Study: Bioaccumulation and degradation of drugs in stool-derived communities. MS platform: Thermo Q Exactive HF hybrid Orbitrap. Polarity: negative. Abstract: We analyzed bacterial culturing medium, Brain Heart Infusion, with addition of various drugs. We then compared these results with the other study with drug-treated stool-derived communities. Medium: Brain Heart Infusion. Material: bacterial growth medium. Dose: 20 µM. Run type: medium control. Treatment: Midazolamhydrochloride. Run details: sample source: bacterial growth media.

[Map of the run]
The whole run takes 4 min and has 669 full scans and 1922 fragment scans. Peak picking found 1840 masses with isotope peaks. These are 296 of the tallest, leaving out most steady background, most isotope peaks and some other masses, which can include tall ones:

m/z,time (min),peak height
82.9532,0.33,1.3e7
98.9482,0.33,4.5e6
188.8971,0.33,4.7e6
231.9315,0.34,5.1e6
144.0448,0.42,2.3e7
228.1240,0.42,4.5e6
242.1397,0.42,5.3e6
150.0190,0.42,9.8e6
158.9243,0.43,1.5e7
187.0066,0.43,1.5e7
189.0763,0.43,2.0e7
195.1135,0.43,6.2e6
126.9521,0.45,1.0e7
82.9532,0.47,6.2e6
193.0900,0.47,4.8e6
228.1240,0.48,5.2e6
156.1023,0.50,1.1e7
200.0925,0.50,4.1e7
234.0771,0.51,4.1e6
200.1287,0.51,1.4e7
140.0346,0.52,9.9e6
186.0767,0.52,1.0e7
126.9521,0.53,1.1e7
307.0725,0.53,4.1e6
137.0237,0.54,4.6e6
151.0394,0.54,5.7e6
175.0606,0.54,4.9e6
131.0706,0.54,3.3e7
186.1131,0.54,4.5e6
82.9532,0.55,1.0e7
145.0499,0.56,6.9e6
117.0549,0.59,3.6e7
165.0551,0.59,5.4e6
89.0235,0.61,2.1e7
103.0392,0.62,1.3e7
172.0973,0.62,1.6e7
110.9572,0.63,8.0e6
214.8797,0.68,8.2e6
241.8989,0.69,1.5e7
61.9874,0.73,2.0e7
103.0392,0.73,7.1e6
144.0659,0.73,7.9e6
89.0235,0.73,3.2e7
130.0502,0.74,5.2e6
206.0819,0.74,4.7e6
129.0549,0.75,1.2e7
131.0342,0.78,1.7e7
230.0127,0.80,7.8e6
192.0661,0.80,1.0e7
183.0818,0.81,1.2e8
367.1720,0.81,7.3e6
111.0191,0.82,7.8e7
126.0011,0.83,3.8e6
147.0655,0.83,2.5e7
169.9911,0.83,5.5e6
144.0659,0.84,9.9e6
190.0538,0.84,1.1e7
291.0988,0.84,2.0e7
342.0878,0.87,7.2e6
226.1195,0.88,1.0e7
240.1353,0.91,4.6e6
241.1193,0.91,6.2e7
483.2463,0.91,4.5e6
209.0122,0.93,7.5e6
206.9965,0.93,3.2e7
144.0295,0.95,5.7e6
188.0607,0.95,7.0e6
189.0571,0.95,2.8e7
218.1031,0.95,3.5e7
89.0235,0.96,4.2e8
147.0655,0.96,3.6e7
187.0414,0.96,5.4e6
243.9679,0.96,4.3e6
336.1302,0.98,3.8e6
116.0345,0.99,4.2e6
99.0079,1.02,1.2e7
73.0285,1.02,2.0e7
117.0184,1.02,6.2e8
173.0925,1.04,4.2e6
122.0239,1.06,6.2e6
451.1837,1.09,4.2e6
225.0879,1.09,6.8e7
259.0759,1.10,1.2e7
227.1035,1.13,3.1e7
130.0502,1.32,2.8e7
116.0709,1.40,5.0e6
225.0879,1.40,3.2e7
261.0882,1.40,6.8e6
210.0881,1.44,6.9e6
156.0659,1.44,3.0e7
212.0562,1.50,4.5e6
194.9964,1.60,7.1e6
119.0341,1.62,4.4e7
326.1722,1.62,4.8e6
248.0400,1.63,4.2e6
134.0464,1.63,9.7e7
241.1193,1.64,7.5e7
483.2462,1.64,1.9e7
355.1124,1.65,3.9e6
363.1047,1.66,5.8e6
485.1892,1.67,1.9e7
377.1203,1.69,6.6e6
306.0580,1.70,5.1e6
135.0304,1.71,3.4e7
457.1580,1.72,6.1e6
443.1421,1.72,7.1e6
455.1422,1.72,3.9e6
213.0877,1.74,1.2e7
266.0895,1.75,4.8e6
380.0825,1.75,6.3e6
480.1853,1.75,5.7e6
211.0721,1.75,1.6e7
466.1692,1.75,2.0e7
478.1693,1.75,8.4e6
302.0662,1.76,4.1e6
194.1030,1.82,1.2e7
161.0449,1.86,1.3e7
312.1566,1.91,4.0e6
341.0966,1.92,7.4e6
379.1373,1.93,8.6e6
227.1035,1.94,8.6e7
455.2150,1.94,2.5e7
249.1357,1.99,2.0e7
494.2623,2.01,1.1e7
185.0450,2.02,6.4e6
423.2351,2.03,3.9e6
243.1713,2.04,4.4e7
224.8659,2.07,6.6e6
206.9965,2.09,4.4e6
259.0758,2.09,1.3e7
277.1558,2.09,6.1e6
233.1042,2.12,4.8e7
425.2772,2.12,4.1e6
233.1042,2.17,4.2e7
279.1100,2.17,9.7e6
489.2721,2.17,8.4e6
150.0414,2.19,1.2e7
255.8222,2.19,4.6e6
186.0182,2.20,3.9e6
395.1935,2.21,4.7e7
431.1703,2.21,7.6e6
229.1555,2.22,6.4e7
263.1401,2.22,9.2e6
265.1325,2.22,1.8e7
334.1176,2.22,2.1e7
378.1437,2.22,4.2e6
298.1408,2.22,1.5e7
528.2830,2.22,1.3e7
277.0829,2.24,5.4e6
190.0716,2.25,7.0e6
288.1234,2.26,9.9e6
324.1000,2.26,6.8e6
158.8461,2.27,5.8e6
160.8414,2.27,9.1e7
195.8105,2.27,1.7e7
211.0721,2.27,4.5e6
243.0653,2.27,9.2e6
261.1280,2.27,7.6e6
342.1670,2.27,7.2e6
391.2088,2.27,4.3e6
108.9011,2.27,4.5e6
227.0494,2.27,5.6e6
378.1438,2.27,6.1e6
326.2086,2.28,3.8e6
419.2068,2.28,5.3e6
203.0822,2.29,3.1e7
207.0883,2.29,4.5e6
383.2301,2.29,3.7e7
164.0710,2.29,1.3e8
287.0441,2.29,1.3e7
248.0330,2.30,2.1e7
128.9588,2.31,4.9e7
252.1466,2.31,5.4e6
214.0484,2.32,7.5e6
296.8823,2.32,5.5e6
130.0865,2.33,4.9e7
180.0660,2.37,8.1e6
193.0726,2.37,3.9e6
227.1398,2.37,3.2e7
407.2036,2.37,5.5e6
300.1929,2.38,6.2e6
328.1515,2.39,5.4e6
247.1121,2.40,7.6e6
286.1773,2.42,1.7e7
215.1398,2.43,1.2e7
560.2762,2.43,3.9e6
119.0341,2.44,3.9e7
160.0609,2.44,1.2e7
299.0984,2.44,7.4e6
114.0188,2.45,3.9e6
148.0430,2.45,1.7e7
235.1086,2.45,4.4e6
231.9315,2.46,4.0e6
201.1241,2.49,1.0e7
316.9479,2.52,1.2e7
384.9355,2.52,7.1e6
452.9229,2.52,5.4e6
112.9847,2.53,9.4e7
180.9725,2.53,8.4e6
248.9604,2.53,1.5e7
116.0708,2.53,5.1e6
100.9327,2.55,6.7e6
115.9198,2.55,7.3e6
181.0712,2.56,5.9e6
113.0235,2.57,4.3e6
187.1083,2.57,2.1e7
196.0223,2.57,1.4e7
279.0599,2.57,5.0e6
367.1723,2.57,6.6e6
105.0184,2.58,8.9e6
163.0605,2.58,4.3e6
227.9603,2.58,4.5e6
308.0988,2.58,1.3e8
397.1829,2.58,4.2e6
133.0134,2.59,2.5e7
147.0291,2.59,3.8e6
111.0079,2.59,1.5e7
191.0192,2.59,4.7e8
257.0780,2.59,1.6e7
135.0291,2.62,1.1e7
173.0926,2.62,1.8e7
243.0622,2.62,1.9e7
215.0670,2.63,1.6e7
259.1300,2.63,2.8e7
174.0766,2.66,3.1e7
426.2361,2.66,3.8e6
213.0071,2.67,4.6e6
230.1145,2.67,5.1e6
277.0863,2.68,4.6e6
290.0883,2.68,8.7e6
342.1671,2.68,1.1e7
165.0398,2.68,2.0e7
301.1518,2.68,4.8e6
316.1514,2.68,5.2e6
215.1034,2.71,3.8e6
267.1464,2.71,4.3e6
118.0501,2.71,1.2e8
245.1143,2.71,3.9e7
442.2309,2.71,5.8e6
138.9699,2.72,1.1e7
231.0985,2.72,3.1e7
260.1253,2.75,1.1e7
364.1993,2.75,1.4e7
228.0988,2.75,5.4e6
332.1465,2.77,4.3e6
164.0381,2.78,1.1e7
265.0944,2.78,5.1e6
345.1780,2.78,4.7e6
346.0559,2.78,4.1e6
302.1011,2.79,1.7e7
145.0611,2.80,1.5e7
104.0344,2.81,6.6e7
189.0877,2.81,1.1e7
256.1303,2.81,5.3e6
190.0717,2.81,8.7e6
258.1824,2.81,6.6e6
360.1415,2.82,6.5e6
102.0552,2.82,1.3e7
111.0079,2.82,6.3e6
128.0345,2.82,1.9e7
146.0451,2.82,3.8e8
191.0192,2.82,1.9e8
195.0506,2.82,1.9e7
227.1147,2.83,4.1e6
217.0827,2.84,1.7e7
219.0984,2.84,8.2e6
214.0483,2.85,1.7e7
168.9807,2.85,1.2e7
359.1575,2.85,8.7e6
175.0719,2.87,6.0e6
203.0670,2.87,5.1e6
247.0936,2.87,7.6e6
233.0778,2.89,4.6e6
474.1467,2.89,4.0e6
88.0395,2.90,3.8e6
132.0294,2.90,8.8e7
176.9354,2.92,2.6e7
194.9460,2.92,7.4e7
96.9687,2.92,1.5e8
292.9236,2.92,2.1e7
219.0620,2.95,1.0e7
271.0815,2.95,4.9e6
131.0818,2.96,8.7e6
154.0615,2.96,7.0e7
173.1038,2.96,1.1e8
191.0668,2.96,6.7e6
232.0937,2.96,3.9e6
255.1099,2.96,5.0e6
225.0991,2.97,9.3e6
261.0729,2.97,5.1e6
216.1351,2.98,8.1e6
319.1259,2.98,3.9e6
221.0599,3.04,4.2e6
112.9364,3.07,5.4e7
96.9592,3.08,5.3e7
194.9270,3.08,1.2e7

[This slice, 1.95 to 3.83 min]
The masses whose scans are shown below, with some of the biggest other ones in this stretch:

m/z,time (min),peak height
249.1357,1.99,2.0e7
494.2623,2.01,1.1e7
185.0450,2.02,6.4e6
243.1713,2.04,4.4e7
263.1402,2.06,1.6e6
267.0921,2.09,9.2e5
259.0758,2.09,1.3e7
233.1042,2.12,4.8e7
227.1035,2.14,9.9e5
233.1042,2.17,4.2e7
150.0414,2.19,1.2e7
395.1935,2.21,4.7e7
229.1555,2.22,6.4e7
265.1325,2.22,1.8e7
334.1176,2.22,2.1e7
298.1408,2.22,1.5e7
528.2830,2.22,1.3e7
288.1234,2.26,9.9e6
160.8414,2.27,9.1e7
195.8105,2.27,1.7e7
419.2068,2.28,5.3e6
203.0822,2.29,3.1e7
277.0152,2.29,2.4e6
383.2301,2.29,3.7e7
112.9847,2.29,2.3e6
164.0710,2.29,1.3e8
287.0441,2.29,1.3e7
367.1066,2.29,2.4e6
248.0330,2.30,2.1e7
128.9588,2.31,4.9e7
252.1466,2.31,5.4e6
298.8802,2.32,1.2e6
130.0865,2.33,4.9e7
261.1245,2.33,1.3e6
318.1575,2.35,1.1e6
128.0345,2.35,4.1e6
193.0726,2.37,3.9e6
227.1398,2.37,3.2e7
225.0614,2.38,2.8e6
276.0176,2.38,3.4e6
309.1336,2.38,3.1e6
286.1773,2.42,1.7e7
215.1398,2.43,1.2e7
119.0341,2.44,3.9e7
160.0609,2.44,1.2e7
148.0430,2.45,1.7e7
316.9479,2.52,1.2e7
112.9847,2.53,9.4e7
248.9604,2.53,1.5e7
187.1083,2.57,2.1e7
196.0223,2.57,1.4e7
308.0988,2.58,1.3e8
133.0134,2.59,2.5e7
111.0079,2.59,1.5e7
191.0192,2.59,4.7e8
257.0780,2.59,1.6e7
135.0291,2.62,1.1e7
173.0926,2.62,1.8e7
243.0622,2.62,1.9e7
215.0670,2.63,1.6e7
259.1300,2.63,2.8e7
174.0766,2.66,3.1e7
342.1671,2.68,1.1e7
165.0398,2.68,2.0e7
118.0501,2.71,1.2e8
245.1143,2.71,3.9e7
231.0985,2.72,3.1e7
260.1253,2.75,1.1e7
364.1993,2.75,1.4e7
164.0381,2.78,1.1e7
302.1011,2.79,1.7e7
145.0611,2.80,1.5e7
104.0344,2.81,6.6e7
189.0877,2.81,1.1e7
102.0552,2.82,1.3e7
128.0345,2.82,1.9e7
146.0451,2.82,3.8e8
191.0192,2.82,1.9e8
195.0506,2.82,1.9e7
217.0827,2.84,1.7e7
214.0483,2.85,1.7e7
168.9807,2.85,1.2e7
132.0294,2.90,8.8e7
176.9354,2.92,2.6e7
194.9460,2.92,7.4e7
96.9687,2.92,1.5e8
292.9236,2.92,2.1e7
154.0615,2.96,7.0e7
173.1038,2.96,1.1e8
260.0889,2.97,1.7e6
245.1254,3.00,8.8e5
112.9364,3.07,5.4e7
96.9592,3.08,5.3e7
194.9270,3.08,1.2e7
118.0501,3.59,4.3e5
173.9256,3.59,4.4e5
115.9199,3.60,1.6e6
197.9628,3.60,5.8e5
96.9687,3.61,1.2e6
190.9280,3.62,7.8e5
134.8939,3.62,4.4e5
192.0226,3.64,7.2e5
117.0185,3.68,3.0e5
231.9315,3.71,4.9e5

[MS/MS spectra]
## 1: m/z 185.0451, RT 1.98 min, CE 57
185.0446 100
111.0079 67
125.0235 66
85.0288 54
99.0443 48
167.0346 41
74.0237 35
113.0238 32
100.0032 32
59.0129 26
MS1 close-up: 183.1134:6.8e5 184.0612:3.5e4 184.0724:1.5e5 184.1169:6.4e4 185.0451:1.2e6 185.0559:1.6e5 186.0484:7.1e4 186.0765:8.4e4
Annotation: Best ion formula, uncertain: C8H9O5-. This spectrum alone may not be enough to confirm it. Estimated probability 0.60.
Assigned peaks:
185.0446: C8H9O5- (precursor)
167.0346: C8H7O4-
125.0235: C6H5O3-
113.0238: C5H5O3-
111.0079: C5H3O3-
99.0443: C5H7O2-
85.0288: C4H5O2-
59.0129: C2H3O2-

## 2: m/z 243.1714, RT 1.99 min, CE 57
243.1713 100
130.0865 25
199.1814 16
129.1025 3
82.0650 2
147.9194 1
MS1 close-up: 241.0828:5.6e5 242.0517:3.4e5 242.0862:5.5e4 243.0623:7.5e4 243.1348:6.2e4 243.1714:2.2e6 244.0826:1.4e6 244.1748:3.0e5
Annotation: Likely formula C12H24N2O3 ([M-H]-, ion C12H23N2O3-). Estimated probability 1.00. Likely class: Carboxylic acids and derivatives.
Assigned peaks:
243.1713: C12H23N2O3- (precursor)
199.1814: C11H23N2O-
130.0865: C6H12NO2-
129.1025: C6H13N2O-
82.0650: C5H8N-

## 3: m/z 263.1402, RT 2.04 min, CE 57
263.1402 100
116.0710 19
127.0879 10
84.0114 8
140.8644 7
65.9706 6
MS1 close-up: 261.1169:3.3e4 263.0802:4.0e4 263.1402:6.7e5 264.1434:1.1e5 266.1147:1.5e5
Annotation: [M-H]- of C14H20N2O3; probably Phenylalanylvaline, CC(C)C(NC(=O)C(N)Cc1ccccc1)C(=O)O or a near isomer. Estimated probability 0.72. Likely class: Carboxylic acids and derivatives. A better scan would help confirm this.
Assigned peaks:
263.1402: C14H19N2O3- (precursor)
127.0879: C6H11N2O-
116.0710: C5H10NO2-

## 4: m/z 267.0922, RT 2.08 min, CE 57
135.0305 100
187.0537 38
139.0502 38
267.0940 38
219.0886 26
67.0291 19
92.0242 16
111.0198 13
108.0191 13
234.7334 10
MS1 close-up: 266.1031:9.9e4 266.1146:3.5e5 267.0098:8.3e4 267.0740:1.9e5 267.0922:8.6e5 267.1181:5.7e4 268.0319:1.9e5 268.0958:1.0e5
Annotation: Best ion formula, uncertain: C11H15N4O2S-. Estimated probability 0.58.
Assigned peaks:
219.0886: C10H11N4O2-
187.0537: C7H11N2O2S-
139.0502: C6H7N2O2-
135.0305: C5H3N4O-
111.0198: C4H3N2O2-
108.0191: C4H2N3O-
92.0242: C4H2N3-
67.0291: C3H3N2-
Candidates for C11H16N4O2S [M-H]-, with the chance of each:
CSCCC1NC(=O)C(Cc2cnc[nH]2)NC1=O (in silico): 0.14
something else: 0.86

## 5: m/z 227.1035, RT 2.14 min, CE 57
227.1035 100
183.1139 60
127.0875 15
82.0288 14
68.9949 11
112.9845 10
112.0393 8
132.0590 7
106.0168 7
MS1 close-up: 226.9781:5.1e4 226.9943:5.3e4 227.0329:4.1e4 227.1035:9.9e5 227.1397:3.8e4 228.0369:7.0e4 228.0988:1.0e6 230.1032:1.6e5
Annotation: Likely formula C10H16N2O4 ([M-H]-, ion C10H15N2O4-). Estimated probability 0.96.
Assigned peaks:
227.1035: C10H15N2O4- (precursor)
183.1139: C9H15N2O2-
127.0875: C6H11N2O-
112.0393: C5H6NO2-
82.0288: C4H4NO-
Candidates for C10H16N2O4 [M-H]-, with the chance of each:
Pyroglutamylvaline, CC(C)C(NC(=O)C1CCC(=O)N1)C(=O)O: 0.25
CC(C)C(N)C(=O)N1C(=O)CCC1C(=O)O: 0.12
something else: 0.63

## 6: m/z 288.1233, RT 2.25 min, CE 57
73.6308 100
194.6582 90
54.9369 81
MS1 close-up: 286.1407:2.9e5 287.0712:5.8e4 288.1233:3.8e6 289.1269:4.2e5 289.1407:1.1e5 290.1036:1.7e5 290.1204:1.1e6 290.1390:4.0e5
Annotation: Composition C11H19ClN5O2-; not identified further. This ion alone may not settle the call. Much of the strong signal is not assigned to this ion.

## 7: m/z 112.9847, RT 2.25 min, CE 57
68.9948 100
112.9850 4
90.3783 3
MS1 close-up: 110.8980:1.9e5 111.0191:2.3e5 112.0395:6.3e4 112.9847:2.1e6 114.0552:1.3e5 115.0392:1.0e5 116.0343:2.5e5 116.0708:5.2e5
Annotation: Likely Trifluoroacetic acid, O=C(O)C(F)(F)F (C2HF3O2, [M-H]-). Estimated probability 0.78. Likely class: Carboxylic acids and derivatives. A better scan would help confirm this.
Assigned peaks:
112.9850: C2F3O2- (precursor)
68.9948: CF3-
Candidates for C2HF3O2 [M-H]-, with the chance of each:
Trifluoroacetic acid, O=C(O)C(F)(F)F: 0.78
something else: 0.22

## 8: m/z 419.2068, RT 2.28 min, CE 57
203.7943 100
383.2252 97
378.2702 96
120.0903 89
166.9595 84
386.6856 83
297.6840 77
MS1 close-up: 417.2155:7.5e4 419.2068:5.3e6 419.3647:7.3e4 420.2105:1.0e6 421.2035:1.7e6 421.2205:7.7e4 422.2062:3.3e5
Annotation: Composition C18H32ClN4O5-; not identified further. This ion alone may not settle the call. Much of the strong signal is not assigned to this ion.

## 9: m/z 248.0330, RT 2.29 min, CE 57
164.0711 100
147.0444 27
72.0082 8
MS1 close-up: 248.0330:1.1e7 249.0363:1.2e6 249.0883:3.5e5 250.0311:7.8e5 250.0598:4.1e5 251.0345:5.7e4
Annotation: Formula candidates: C9H11ClNO5- 0.19.

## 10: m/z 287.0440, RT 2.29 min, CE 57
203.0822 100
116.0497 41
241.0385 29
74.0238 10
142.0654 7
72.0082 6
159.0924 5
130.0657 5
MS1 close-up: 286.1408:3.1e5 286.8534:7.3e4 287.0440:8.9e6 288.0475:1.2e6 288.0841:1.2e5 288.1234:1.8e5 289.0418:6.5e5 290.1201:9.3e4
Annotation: Mass differences fit CH2O2 to 241.0385. Formula candidates: C11H12ClN2O5- 0.28.

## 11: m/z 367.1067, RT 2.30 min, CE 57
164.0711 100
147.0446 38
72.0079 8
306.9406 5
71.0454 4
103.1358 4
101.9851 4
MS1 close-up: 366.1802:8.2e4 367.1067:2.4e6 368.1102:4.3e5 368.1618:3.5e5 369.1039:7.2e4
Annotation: Best ion formula, uncertain: C17H19O9-. A better scan would help confirm this. Much of the strong signal is not assigned to this ion.

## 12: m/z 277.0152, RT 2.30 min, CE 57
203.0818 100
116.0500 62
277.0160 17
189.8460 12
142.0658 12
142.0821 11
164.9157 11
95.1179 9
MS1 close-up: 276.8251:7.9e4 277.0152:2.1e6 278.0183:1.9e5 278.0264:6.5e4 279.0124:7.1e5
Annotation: Not annotated.

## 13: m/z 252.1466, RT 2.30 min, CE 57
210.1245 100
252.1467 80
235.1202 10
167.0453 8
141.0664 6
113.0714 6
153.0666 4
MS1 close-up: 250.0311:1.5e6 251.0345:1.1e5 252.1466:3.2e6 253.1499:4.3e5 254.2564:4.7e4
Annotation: Tentatively Verpacamide A, NC(N)=NCCCC1NC(=O)C2CCCN2C1=O or a related isomer (C11H19N5O2, [M-H]-). Estimated probability 0.62. Likely class: Carboxylic acids and derivatives.
Assigned peaks:
252.1467: C11H18N5O2- (precursor)
235.1202: C11H15N4O2-
210.1245: C10H16N3O2-
141.0664: C6H9N2O2-
113.0714: C5H9N2O-

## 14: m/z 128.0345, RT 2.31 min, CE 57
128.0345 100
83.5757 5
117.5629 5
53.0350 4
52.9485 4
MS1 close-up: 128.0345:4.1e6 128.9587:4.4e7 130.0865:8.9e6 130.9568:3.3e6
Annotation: Composition C5H6NO3-; not identified further. May be an in-source fragment.

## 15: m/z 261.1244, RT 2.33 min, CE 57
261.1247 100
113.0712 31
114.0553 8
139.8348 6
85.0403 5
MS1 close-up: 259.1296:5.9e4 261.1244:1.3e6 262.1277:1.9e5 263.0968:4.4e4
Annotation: Best ion formula, uncertain: C14H17N2O3-. Estimated probability 0.66.
Assigned peaks:
261.1247: C14H17N2O3- (precursor)
114.0553: C5H8NO2-
113.0712: C5H9N2O-
85.0403: C3H5N2O-

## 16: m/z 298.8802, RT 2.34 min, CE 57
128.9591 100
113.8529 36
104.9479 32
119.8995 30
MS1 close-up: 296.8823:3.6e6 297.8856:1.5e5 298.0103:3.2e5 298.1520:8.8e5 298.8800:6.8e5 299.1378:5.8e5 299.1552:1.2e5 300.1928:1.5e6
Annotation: Likely inorganic or metal-containing ion. Estimated probability 0.65. The spectrum may be mixed.

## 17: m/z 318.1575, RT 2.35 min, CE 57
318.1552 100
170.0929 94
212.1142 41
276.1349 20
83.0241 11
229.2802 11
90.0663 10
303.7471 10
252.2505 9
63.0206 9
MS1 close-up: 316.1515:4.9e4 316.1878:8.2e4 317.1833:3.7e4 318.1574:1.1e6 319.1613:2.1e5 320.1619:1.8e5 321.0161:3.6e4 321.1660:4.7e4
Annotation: [M-H]- of C15H21N5O3; probably N=C(N)NCCCC1NC(=O)C(Cc2ccc(O)cc2)NC1=O or a near isomer. Estimated probability 0.76. Likely class: Carboxylic acids and derivatives.
Assigned peaks:
318.1552: C15H20N5O3- (precursor)
276.1349: C14H18N3O3-
212.1142: C8H14N5O2-
170.0929: C7H12N3O2-
83.0241: C3H3N2O-

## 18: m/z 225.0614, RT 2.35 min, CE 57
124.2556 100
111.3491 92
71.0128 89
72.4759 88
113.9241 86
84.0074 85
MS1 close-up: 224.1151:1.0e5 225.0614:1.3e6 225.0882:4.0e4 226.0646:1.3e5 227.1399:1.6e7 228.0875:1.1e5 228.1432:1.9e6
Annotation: Best ion formula, uncertain: C7H13O8-. Much of the strong signal is not assigned to this ion.

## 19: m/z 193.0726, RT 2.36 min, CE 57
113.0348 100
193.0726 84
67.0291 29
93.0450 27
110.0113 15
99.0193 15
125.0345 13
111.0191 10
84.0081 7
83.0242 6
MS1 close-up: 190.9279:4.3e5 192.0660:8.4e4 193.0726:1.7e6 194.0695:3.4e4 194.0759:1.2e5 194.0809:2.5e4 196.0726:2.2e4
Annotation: Tentatively Cyclo(-Gly-His), O=C1CNC(=O)C(Cc2cnc[nH]2)N1 or a related isomer (C8H10N4O2, [M-H]-). Estimated probability 0.65. Likely class: Carboxylic acids and derivatives.
Assigned peaks:
193.0726: C8H9N4O2- (precursor)
125.0345: C5H5N2O2-
113.0348: C4H5N2O2-
111.0191: C4H3N2O2-
99.0193: C3H3N2O2-
93.0450: C5H5N2-
84.0081: C3H2NO2-
83.0242: C3H3N2O-
67.0291: C3H3N2-

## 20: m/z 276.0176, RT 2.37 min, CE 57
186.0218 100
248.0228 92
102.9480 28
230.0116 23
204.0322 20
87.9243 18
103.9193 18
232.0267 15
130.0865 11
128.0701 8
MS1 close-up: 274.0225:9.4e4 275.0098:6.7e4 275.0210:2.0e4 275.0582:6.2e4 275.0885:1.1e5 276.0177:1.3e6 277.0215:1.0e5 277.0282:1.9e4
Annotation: Best ion formula, uncertain: C9H10NO7S-. Estimated probability 0.67.
Assigned peaks:
248.0228: C8H10NO6S-
232.0267: C8H10NO5S-
230.0116: C8H8NO5S-
204.0322: C7H10NO4S-
186.0218: C7H8NO3S-
128.0701: C6H10NO2-

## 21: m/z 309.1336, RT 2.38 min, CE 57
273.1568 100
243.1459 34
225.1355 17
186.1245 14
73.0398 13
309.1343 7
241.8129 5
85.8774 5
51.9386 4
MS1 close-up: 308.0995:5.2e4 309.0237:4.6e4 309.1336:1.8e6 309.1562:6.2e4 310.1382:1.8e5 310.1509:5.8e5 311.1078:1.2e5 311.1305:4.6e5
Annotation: Likely formula C11H22N4O4 ([M+Cl]-, ion C11H22ClN4O4-). Estimated probability 0.72.
Assigned peaks:
309.1343: C11H22ClN4O4- (precursor)
273.1568: C11H21N4O4-
243.1459: C10H19N4O3-
186.1245: C8H16N3O2-
73.0398: C2H5N2O-
Candidates for C11H22N4O4 [M+Cl]-, with the chance of each:
CC(C)CC(NC(=O)C(N)CO)C(=O)NCC(N)=O: 0.15
CCC(C)C(NC(=O)C(N)CO)C(=O)NCC(N)=O (in silico): 0.06
something else: 0.79

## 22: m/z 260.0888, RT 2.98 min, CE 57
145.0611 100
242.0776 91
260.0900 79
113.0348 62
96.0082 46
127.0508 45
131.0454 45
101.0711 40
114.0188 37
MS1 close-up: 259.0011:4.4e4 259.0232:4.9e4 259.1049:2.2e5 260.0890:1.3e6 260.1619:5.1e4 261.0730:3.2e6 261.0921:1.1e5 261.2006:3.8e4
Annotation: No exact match. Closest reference: Asp-Glu, NC(CC(=O)O)C(=O)NC(CCC(=O)O)C(=O)O ([M-H]- 261.0728), shifted by -0.9840 (+HN -O). (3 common, 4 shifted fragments) Formula C9H15N3O6, [M-H]-. Probably O replaced by NH (such as acid to amide); the site is not known. Treat the relationship as a lead only.
Assigned peaks:
242.0776: C9H12N3O5-
145.0611: C5H9N2O3-
127.0508: C5H7N2O2-
114.0188: C4H4NO3-
113.0348: C4H5N2O2-
101.0711: C4H9N2O-
96.0082: C4H2NO2-

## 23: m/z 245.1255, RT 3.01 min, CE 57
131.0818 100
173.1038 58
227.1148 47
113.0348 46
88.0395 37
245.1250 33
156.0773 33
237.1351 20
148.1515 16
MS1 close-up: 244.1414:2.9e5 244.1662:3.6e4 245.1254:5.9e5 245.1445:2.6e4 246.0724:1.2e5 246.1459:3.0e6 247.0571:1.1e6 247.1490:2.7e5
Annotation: Likely formula C9H18N4O4 ([M-H]-, ion C9H17N4O4-). Estimated probability 0.99. Likely class: Carboxylic acids and derivatives.
Assigned peaks:
245.1250: C9H17N4O4- (precursor)
227.1148: C9H15N4O3-
173.1038: C6H13N4O2-
156.0773: C6H10N3O2-
131.0818: C5H11N2O2-
113.0348: C4H5N2O2-
88.0395: C3H6NO2-
Candidates for C9H18N4O4 [M-H]-, with the chance of each:
N-omega-carboxyethyl-arginine, CC(NC(N)=NCCCC(N)C(=O)O)C(=O)O: 0.11
N=C(NCCCC(N)C(=O)O)NCCC(=O)O (in silico): 0.05
CC(O)C(=O)NC(N)=NCCCC(N)C(=O)O (in silico): 0.04
something else: 0.80

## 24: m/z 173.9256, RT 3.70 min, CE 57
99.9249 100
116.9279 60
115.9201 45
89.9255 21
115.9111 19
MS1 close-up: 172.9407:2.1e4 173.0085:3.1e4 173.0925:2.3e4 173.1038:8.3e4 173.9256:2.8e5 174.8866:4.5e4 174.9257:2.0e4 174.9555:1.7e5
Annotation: Likely metal adduct ion. Estimated probability 0.86.

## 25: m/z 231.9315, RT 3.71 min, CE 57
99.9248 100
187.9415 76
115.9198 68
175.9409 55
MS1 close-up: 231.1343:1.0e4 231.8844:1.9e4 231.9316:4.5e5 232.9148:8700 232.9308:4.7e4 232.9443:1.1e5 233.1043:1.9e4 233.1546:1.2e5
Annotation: Likely inorganic or metal-containing ion. Estimated probability 0.65.

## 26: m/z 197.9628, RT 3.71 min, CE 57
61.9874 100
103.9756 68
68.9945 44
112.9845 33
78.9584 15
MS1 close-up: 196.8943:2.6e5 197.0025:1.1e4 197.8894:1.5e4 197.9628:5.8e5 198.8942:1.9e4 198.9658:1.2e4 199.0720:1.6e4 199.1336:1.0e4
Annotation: Probably not a sample metabolite as such: salt cluster ion, C2NO5F3Na-. Estimated probability 0.97.

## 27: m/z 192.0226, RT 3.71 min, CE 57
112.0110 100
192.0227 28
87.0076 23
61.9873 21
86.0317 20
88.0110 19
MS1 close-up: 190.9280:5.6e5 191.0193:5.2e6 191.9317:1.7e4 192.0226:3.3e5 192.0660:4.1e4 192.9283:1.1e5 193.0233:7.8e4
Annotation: Best ion formula, uncertain: C6H7O7-. What was isolated is the M+1 isotope of that ion.

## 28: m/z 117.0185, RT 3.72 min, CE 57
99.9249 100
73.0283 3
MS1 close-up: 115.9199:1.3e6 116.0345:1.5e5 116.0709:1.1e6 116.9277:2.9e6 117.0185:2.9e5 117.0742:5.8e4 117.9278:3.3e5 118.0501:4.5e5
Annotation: Composition C4H5O4-; not identified further. The spectrum may be mixed.

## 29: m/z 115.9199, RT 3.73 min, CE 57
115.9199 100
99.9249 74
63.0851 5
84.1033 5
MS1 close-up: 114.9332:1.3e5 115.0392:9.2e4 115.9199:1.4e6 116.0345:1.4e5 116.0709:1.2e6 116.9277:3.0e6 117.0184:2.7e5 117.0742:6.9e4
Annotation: Likely inorganic or metal-containing ion. A better scan would help confirm this. Estimated probability 0.78. The spectrum may be mixed.

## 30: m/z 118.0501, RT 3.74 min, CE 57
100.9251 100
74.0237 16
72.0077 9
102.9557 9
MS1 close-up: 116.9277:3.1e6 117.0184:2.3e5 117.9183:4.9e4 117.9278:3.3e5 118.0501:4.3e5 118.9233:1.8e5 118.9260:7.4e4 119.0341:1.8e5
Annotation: Composition C4H8NO3-; not identified further. The spectrum may be mixed.

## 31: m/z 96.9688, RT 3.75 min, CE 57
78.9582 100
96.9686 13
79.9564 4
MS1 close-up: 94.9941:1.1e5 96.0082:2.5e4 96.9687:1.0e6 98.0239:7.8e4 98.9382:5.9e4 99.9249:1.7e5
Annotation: Best ion formula, uncertain: CH2ClO3-. A better scan would help confirm this. Estimated probability 0.79.
Assigned peaks:
96.9686: CH2ClO3- (precursor)
78.9582: CClO2-

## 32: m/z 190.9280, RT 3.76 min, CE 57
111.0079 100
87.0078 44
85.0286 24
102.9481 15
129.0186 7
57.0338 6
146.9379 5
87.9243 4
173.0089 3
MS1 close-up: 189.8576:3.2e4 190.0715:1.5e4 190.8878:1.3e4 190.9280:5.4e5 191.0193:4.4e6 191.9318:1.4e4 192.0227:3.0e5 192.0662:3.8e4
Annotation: Likely inorganic or metal-containing ion. A better scan would help confirm this. Estimated probability 0.78. The spectrum may be mixed.

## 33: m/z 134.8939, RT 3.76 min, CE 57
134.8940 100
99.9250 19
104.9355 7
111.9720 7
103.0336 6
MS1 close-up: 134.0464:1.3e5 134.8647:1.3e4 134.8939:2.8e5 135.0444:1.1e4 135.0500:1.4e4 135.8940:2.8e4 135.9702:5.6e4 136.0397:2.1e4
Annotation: Likely inorganic or metal-containing ion. Estimated probability 0.65.

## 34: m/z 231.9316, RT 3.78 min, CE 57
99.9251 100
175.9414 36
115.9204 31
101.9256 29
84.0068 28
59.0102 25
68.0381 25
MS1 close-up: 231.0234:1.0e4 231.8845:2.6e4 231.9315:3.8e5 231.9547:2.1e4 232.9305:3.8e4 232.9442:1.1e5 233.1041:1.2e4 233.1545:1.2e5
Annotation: Probably not a sample metabolite as such: iron adduct ion, FeC5H4O7-. Estimated probability 0.52.

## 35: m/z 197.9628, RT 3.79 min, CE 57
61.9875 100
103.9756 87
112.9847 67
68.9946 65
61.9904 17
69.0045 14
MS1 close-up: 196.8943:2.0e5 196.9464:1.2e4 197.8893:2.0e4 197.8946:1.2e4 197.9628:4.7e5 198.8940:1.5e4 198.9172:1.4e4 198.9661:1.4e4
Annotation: Probably not a sample metabolite as such: salt cluster ion, C2NO5F3Na-. Estimated probability 0.97.

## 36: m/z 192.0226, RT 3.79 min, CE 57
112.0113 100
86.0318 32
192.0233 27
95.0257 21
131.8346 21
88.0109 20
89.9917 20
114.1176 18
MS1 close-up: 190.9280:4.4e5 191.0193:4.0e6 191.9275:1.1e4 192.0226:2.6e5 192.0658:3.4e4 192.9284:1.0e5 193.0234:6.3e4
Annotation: Best ion formula, uncertain: C6H7O7-. What was isolated is the M+1 isotope of that ion.

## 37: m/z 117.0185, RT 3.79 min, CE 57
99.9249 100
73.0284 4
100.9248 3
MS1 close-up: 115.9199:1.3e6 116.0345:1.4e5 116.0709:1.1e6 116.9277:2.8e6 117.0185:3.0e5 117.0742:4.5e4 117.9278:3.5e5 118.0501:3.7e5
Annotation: Composition C4H5O4-; not identified further. The spectrum may be mixed.

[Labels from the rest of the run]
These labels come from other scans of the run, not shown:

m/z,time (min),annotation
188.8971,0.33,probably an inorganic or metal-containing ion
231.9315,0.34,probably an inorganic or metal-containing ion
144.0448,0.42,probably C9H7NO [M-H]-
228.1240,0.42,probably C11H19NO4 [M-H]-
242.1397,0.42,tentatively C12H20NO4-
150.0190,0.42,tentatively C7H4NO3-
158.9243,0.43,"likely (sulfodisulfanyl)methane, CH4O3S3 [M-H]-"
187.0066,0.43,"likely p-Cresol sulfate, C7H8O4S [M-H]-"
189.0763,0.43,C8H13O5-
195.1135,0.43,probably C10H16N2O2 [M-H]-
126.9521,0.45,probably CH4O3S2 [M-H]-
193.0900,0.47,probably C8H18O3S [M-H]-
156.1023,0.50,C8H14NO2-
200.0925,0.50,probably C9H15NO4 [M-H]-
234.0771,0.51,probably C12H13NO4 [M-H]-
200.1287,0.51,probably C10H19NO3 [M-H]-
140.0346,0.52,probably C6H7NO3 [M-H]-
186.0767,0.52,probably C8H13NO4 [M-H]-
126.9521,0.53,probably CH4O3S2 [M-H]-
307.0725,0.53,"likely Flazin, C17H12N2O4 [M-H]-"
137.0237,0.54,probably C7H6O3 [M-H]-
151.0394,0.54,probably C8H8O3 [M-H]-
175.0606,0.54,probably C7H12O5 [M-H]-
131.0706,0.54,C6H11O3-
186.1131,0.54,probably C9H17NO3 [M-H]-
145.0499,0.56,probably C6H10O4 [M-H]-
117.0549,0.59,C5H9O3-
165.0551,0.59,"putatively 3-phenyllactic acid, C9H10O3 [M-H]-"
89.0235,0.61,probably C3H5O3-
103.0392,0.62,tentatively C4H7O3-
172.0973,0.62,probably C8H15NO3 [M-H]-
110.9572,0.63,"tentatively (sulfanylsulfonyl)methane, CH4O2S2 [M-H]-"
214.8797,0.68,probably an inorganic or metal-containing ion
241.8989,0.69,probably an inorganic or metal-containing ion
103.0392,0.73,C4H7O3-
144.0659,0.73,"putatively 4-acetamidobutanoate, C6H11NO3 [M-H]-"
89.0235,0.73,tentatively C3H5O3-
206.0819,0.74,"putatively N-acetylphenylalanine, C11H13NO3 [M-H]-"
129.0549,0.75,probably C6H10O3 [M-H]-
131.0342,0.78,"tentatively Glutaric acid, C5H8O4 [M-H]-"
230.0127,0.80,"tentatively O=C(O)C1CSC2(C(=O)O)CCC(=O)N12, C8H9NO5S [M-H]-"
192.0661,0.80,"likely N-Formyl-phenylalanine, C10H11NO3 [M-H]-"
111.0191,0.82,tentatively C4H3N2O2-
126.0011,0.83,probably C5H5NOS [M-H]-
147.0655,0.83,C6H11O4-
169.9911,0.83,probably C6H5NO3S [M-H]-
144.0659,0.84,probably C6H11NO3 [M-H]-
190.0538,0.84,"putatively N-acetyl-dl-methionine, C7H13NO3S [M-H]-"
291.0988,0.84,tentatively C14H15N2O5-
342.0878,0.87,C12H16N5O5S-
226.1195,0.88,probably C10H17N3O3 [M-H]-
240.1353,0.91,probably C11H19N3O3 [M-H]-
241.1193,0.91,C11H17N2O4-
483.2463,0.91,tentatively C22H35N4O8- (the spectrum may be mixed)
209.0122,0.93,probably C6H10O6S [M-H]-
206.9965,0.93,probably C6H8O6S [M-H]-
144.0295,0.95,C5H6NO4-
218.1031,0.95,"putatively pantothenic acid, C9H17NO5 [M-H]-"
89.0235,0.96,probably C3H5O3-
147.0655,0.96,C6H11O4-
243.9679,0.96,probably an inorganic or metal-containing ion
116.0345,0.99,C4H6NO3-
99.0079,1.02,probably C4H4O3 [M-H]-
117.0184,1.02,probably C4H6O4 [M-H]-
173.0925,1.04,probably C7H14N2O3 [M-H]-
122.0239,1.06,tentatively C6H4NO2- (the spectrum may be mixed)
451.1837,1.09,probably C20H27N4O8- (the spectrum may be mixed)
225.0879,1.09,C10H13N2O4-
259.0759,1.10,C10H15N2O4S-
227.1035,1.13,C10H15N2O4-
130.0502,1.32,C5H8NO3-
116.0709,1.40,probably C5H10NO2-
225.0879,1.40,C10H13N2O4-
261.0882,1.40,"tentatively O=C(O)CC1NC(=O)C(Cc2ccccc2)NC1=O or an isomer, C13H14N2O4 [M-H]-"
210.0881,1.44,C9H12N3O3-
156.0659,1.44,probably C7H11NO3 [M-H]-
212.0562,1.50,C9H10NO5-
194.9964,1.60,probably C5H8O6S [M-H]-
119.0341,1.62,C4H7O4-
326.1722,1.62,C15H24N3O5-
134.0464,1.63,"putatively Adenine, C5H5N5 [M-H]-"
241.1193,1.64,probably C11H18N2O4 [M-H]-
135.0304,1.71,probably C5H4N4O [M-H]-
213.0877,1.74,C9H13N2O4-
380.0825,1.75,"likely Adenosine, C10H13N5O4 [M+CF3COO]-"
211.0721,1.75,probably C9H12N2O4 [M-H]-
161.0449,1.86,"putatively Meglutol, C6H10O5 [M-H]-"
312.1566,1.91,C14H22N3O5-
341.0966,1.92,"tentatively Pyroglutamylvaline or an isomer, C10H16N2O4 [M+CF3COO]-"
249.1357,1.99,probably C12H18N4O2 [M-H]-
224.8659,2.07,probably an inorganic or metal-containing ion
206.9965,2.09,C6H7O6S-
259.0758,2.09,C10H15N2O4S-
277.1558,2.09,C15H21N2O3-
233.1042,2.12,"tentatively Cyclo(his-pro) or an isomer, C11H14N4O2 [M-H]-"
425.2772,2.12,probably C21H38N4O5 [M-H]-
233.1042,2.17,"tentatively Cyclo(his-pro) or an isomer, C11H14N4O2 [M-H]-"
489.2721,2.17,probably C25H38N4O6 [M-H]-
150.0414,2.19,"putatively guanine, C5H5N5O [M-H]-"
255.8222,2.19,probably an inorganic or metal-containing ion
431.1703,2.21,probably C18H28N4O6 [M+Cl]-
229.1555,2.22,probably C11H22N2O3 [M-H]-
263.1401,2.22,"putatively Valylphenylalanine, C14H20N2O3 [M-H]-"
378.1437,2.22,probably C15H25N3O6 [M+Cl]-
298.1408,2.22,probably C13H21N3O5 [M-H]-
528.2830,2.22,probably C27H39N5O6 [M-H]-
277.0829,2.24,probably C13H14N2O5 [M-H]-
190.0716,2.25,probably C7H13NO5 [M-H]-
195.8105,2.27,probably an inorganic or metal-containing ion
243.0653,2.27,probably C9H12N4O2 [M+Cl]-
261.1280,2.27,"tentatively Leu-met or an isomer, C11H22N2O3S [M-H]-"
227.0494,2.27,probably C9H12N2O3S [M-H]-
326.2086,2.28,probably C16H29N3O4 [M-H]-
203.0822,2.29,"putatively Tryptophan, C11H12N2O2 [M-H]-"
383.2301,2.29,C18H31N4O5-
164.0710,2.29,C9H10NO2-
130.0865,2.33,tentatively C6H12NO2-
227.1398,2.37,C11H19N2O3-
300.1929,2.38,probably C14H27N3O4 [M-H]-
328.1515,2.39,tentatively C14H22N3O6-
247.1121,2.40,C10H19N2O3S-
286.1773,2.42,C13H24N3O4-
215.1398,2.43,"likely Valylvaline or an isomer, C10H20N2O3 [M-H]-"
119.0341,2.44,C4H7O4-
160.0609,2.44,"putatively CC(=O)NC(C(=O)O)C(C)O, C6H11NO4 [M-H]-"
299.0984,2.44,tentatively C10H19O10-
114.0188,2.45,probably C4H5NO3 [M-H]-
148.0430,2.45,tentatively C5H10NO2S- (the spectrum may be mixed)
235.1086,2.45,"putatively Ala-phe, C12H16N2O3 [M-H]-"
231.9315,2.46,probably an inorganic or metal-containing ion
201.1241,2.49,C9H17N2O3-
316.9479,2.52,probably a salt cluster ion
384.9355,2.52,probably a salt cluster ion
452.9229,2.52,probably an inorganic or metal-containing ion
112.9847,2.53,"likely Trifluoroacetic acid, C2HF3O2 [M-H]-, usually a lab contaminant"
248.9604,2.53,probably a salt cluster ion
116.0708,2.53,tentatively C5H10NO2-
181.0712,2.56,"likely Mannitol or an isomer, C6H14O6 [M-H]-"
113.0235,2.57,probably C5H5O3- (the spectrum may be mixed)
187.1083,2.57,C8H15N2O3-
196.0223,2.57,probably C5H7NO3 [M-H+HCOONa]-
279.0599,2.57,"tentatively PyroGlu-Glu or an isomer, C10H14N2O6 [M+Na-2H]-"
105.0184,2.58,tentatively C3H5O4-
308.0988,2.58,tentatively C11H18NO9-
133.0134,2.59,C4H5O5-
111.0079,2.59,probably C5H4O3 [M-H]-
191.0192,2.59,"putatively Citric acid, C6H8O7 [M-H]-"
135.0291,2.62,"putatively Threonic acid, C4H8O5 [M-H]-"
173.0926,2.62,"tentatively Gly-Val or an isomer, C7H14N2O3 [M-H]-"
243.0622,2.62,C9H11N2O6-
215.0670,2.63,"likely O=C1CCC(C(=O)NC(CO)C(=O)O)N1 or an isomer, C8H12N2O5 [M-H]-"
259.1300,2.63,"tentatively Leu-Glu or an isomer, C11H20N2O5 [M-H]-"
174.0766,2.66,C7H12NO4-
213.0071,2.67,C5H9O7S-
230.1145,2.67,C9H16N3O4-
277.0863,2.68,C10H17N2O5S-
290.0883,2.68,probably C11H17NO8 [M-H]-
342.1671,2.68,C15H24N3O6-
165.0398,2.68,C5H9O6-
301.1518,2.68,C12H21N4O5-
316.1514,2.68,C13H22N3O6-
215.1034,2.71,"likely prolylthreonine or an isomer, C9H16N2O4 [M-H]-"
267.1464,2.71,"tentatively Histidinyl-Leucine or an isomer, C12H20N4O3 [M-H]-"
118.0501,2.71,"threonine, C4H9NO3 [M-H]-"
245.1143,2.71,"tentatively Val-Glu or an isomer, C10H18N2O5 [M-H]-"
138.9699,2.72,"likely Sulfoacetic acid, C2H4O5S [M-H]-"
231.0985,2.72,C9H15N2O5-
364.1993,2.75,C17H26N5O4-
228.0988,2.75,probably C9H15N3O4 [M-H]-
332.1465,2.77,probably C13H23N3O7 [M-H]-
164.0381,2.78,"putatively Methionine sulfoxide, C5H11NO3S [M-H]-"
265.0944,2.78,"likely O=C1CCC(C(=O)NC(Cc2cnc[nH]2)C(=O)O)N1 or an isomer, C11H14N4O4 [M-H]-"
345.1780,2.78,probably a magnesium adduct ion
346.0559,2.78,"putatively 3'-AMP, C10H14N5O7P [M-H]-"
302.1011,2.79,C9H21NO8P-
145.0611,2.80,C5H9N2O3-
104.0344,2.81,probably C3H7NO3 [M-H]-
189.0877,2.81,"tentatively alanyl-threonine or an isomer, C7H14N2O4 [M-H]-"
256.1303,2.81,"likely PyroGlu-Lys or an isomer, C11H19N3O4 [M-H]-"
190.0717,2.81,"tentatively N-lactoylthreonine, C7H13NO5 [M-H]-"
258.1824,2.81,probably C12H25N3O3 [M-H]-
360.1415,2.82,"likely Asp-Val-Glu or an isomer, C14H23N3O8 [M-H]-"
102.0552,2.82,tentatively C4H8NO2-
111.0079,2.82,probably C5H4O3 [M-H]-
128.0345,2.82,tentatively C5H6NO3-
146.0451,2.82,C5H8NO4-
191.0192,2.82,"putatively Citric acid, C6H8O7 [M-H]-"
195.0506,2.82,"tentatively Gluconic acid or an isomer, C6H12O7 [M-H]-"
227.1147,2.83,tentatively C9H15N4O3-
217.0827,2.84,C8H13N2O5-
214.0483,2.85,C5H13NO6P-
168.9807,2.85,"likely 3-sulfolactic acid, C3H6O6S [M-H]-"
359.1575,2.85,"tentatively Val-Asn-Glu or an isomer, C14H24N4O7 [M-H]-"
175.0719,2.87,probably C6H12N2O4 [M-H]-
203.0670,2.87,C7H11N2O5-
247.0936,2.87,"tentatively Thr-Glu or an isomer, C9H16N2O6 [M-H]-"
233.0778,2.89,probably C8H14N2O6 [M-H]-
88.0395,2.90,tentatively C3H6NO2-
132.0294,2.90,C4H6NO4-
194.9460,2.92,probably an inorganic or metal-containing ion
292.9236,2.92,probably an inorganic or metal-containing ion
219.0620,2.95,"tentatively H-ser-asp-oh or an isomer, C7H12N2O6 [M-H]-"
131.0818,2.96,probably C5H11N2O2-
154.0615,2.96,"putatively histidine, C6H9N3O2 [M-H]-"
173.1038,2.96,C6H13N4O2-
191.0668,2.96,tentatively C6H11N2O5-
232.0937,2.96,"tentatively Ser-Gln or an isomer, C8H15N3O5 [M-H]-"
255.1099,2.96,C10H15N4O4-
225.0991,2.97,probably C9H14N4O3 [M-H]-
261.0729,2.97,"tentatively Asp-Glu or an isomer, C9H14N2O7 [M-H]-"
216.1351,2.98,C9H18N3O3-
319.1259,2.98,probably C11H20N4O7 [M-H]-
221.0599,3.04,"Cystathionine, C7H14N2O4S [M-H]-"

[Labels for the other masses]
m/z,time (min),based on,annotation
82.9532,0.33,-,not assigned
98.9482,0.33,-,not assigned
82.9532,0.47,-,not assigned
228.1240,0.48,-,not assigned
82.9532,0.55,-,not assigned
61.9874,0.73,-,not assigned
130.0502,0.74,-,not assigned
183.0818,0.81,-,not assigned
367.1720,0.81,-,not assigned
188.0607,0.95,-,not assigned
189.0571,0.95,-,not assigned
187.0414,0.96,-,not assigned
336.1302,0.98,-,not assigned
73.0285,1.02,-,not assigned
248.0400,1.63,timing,probably [M+CF3COO]- of the molecule that gives 134.0464 (putatively Adenine)
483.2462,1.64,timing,probably [2M-H]- of the molecule that gives 241.1193 (C11H18N2O4)
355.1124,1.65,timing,probably [M+CF3COO]- of the molecule that gives 241.1193 (C11H18N2O4)
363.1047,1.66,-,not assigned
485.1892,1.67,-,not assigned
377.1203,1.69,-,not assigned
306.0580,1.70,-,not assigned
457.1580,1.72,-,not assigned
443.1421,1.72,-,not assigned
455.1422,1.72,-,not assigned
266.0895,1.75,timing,probably [M-H]- of the molecule that gives 380.0825 (likely Adenosine)
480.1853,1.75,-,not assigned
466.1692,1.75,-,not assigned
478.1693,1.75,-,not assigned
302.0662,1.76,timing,probably [M+Cl]- of the molecule that gives 380.0825 (likely Adenosine)
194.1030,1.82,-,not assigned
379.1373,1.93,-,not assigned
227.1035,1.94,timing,probably [M-H]- of the molecule that gives 341.0966 (tentatively Pyroglutamylvaline or an isomer)
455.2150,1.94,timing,probably [2M-H]- of the molecule that gives 341.0966 (tentatively Pyroglutamylvaline or an isomer)
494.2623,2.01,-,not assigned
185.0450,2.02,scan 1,tentatively C8H9O5-
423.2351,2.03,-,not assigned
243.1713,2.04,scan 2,probably C12H24N2O3 [M-H]-
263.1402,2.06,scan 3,"likely Phenylalanylvaline or an isomer, C14H20N2O3 [M-H]-"
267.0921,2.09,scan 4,tentatively C11H15N4O2S-
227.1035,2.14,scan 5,probably C10H16N2O4 [M-H]-
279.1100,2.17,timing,probably [M+HCOO]- of the molecule that gives 233.1042 (tentatively Cyclo(his-pro) or an isomer)
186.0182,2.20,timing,probably [M+Cl]- of the molecule that gives 150.0414 (putatively guanine)
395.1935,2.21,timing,probably [M-H]- of the molecule that gives 431.1703 (C18H28N4O6)
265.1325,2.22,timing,probably [M+Cl]- of the molecule that gives 229.1555 (C11H22N2O3)
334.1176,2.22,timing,probably [M+Cl]- of the molecule that gives 298.1408 (C13H21N3O5)
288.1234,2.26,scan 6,probably C11H19ClN5O2- (the spectrum may be mixed)
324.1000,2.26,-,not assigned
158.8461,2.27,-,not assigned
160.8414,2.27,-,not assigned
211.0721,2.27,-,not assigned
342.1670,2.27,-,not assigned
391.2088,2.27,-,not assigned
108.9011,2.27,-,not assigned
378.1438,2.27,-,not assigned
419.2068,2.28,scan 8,probably C18H32ClN4O5- (the spectrum may be mixed)
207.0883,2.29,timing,probably [M-H]- of the molecule that gives 243.0653 (C9H12N4O2)
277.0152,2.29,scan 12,not assigned
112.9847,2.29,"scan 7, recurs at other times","likely Trifluoroacetic acid, C2HF3O2 [M-H]-, usually a lab contaminant (perhaps background, or a peak's tail)"
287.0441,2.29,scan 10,not assigned
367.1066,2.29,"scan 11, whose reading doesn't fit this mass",not assigned
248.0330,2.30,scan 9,not assigned
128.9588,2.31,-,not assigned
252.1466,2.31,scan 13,"tentatively Verpacamide A or an isomer, C11H19N5O2 [M-H]-"
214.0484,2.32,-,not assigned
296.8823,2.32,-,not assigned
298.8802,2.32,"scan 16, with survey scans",probably an isotope peak of 296.8823
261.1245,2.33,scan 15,tentatively C14H17N2O3-
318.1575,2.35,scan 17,"likely N=C(N)NCCCC1NC(=O)C(Cc2ccc(O)cc2)NC1=O or an isomer, C15H21N5O3 [M-H]-"
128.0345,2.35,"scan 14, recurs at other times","probably C5H6NO3- (perhaps background, or a peak's tail)"
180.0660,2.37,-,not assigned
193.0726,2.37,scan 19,"tentatively Cyclo(-Gly-His) or an isomer, C8H10N4O2 [M-H]-"
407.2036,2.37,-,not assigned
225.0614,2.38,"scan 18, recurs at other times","tentatively C7H13O8- (the spectrum may be mixed) (perhaps background, or a peak's tail)"
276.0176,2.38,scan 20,tentatively C9H10NO7S-
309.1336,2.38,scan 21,probably C11H22N4O4 [M+Cl]-
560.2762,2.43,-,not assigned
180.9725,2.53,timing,"probably [M-H+HCOONa]- of the molecule that gives 112.9847 (likely Trifluoroacetic acid), usually a lab contaminant"
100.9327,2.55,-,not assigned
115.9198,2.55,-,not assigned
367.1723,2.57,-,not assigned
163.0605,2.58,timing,probably [M-H-H2O]- of the molecule that gives 181.0712 (likely Mannitol or an isomer)
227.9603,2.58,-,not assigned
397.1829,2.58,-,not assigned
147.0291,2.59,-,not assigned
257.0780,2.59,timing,probably [M-H]- of the molecule that gives 279.0599 (tentatively PyroGlu-Glu or an isomer)
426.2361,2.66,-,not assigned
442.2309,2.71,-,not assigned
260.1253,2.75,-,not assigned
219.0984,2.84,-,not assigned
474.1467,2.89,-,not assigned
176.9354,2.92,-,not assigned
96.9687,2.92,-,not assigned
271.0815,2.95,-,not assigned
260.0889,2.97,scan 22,probably C9H15N3O6 [M-H]-
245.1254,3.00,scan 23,probably C9H18N4O4 [M-H]-
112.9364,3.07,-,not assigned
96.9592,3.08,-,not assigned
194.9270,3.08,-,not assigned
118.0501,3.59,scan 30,probably C4H8NO3- (the spectrum may be mixed)
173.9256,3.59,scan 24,probably a metal adduct ion
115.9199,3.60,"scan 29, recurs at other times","probably an inorganic or metal-containing ion (perhaps background, or a peak's tail)"
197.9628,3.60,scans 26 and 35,probably a salt cluster ion
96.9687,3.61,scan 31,tentatively CH2ClO3-
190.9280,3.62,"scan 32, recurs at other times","probably an inorganic or metal-containing ion (perhaps background, or a peak's tail)"
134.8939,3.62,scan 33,probably an inorganic or metal-containing ion
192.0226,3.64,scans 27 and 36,perhaps an isotope peak of C6H7O7-
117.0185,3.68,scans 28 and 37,probably C4H5O4- (the spectrum may be mixed)
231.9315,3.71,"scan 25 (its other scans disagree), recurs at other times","probably an inorganic or metal-containing ion (perhaps background, or a peak's tail)"

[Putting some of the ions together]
- At 1.63 min, 2 masses probably come from one molecule, putatively Adenine (C5H5N5): 134.0464 [M-H]- and 248.0400 [M+CF3COO]-.
- At 1.64 min, 3 masses probably come from one molecule, C11H18N2O4: 241.1193 [M-H]-, 355.1124 [M+CF3COO]- and 483.2462 [2M-H]-.
- At 1.75 min, 3 masses probably come from one molecule, likely Adenosine (C10H13N5O4): 380.0825 [M+CF3COO]-, 266.0895 [M-H]- and 302.0662 [M+Cl]-.
- At 1.92 min, 3 masses probably come from one molecule, tentatively Pyroglutamylvaline or an isomer (C10H16N2O4): 341.0966 [M+CF3COO]-, 227.1035 [M-H]- and 455.2150 [2M-H]-.
- At 2.17 min, 2 masses probably come from one molecule, tentatively Cyclo(his-pro) or an isomer (C11H14N4O2): 233.1042 [M-H]- and 279.1100 [M+HCOO]-.
- At 2.19 min, 2 masses probably come from one molecule, putatively guanine (C5H5N5O): 150.0414 [M-H]- and 186.0182 [M+Cl]-.
- At 2.21 min, 2 masses probably come from one molecule, C18H28N4O6: 431.1703 [M+Cl]- and 395.1935 [M-H]-.
- At 2.22 min, 2 masses probably come from one molecule, C11H22N2O3: 229.1555 [M-H]- and 265.1325 [M+Cl]-.
- At 2.22 min, 2 masses probably come from one molecule, C13H21N3O5: 298.1408 [M-H]- and 334.1176 [M+Cl]-.
- At 2.27 min, 2 masses probably come from one molecule, C9H12N4O2: 243.0653 [M+Cl]- and 207.0883 [M-H]-.
- At 2.53 min, 2 masses probably come from one molecule, likely Trifluoroacetic acid (C2HF3O2), usually a lab contaminant: 112.9847 [M-H]- and 180.9725 [M-H+HCOONa]-.
- At 2.56 min, 2 masses probably come from one molecule, likely Mannitol or an isomer (C6H14O6): 181.0712 [M-H]- and 163.0605 [M-H-H2O]-.
- At 2.57 min, 2 masses probably come from one molecule, tentatively PyroGlu-Glu or an isomer (C10H14N2O6): 279.0599 [M+Na-2H]- and 257.0780 [M-H]-.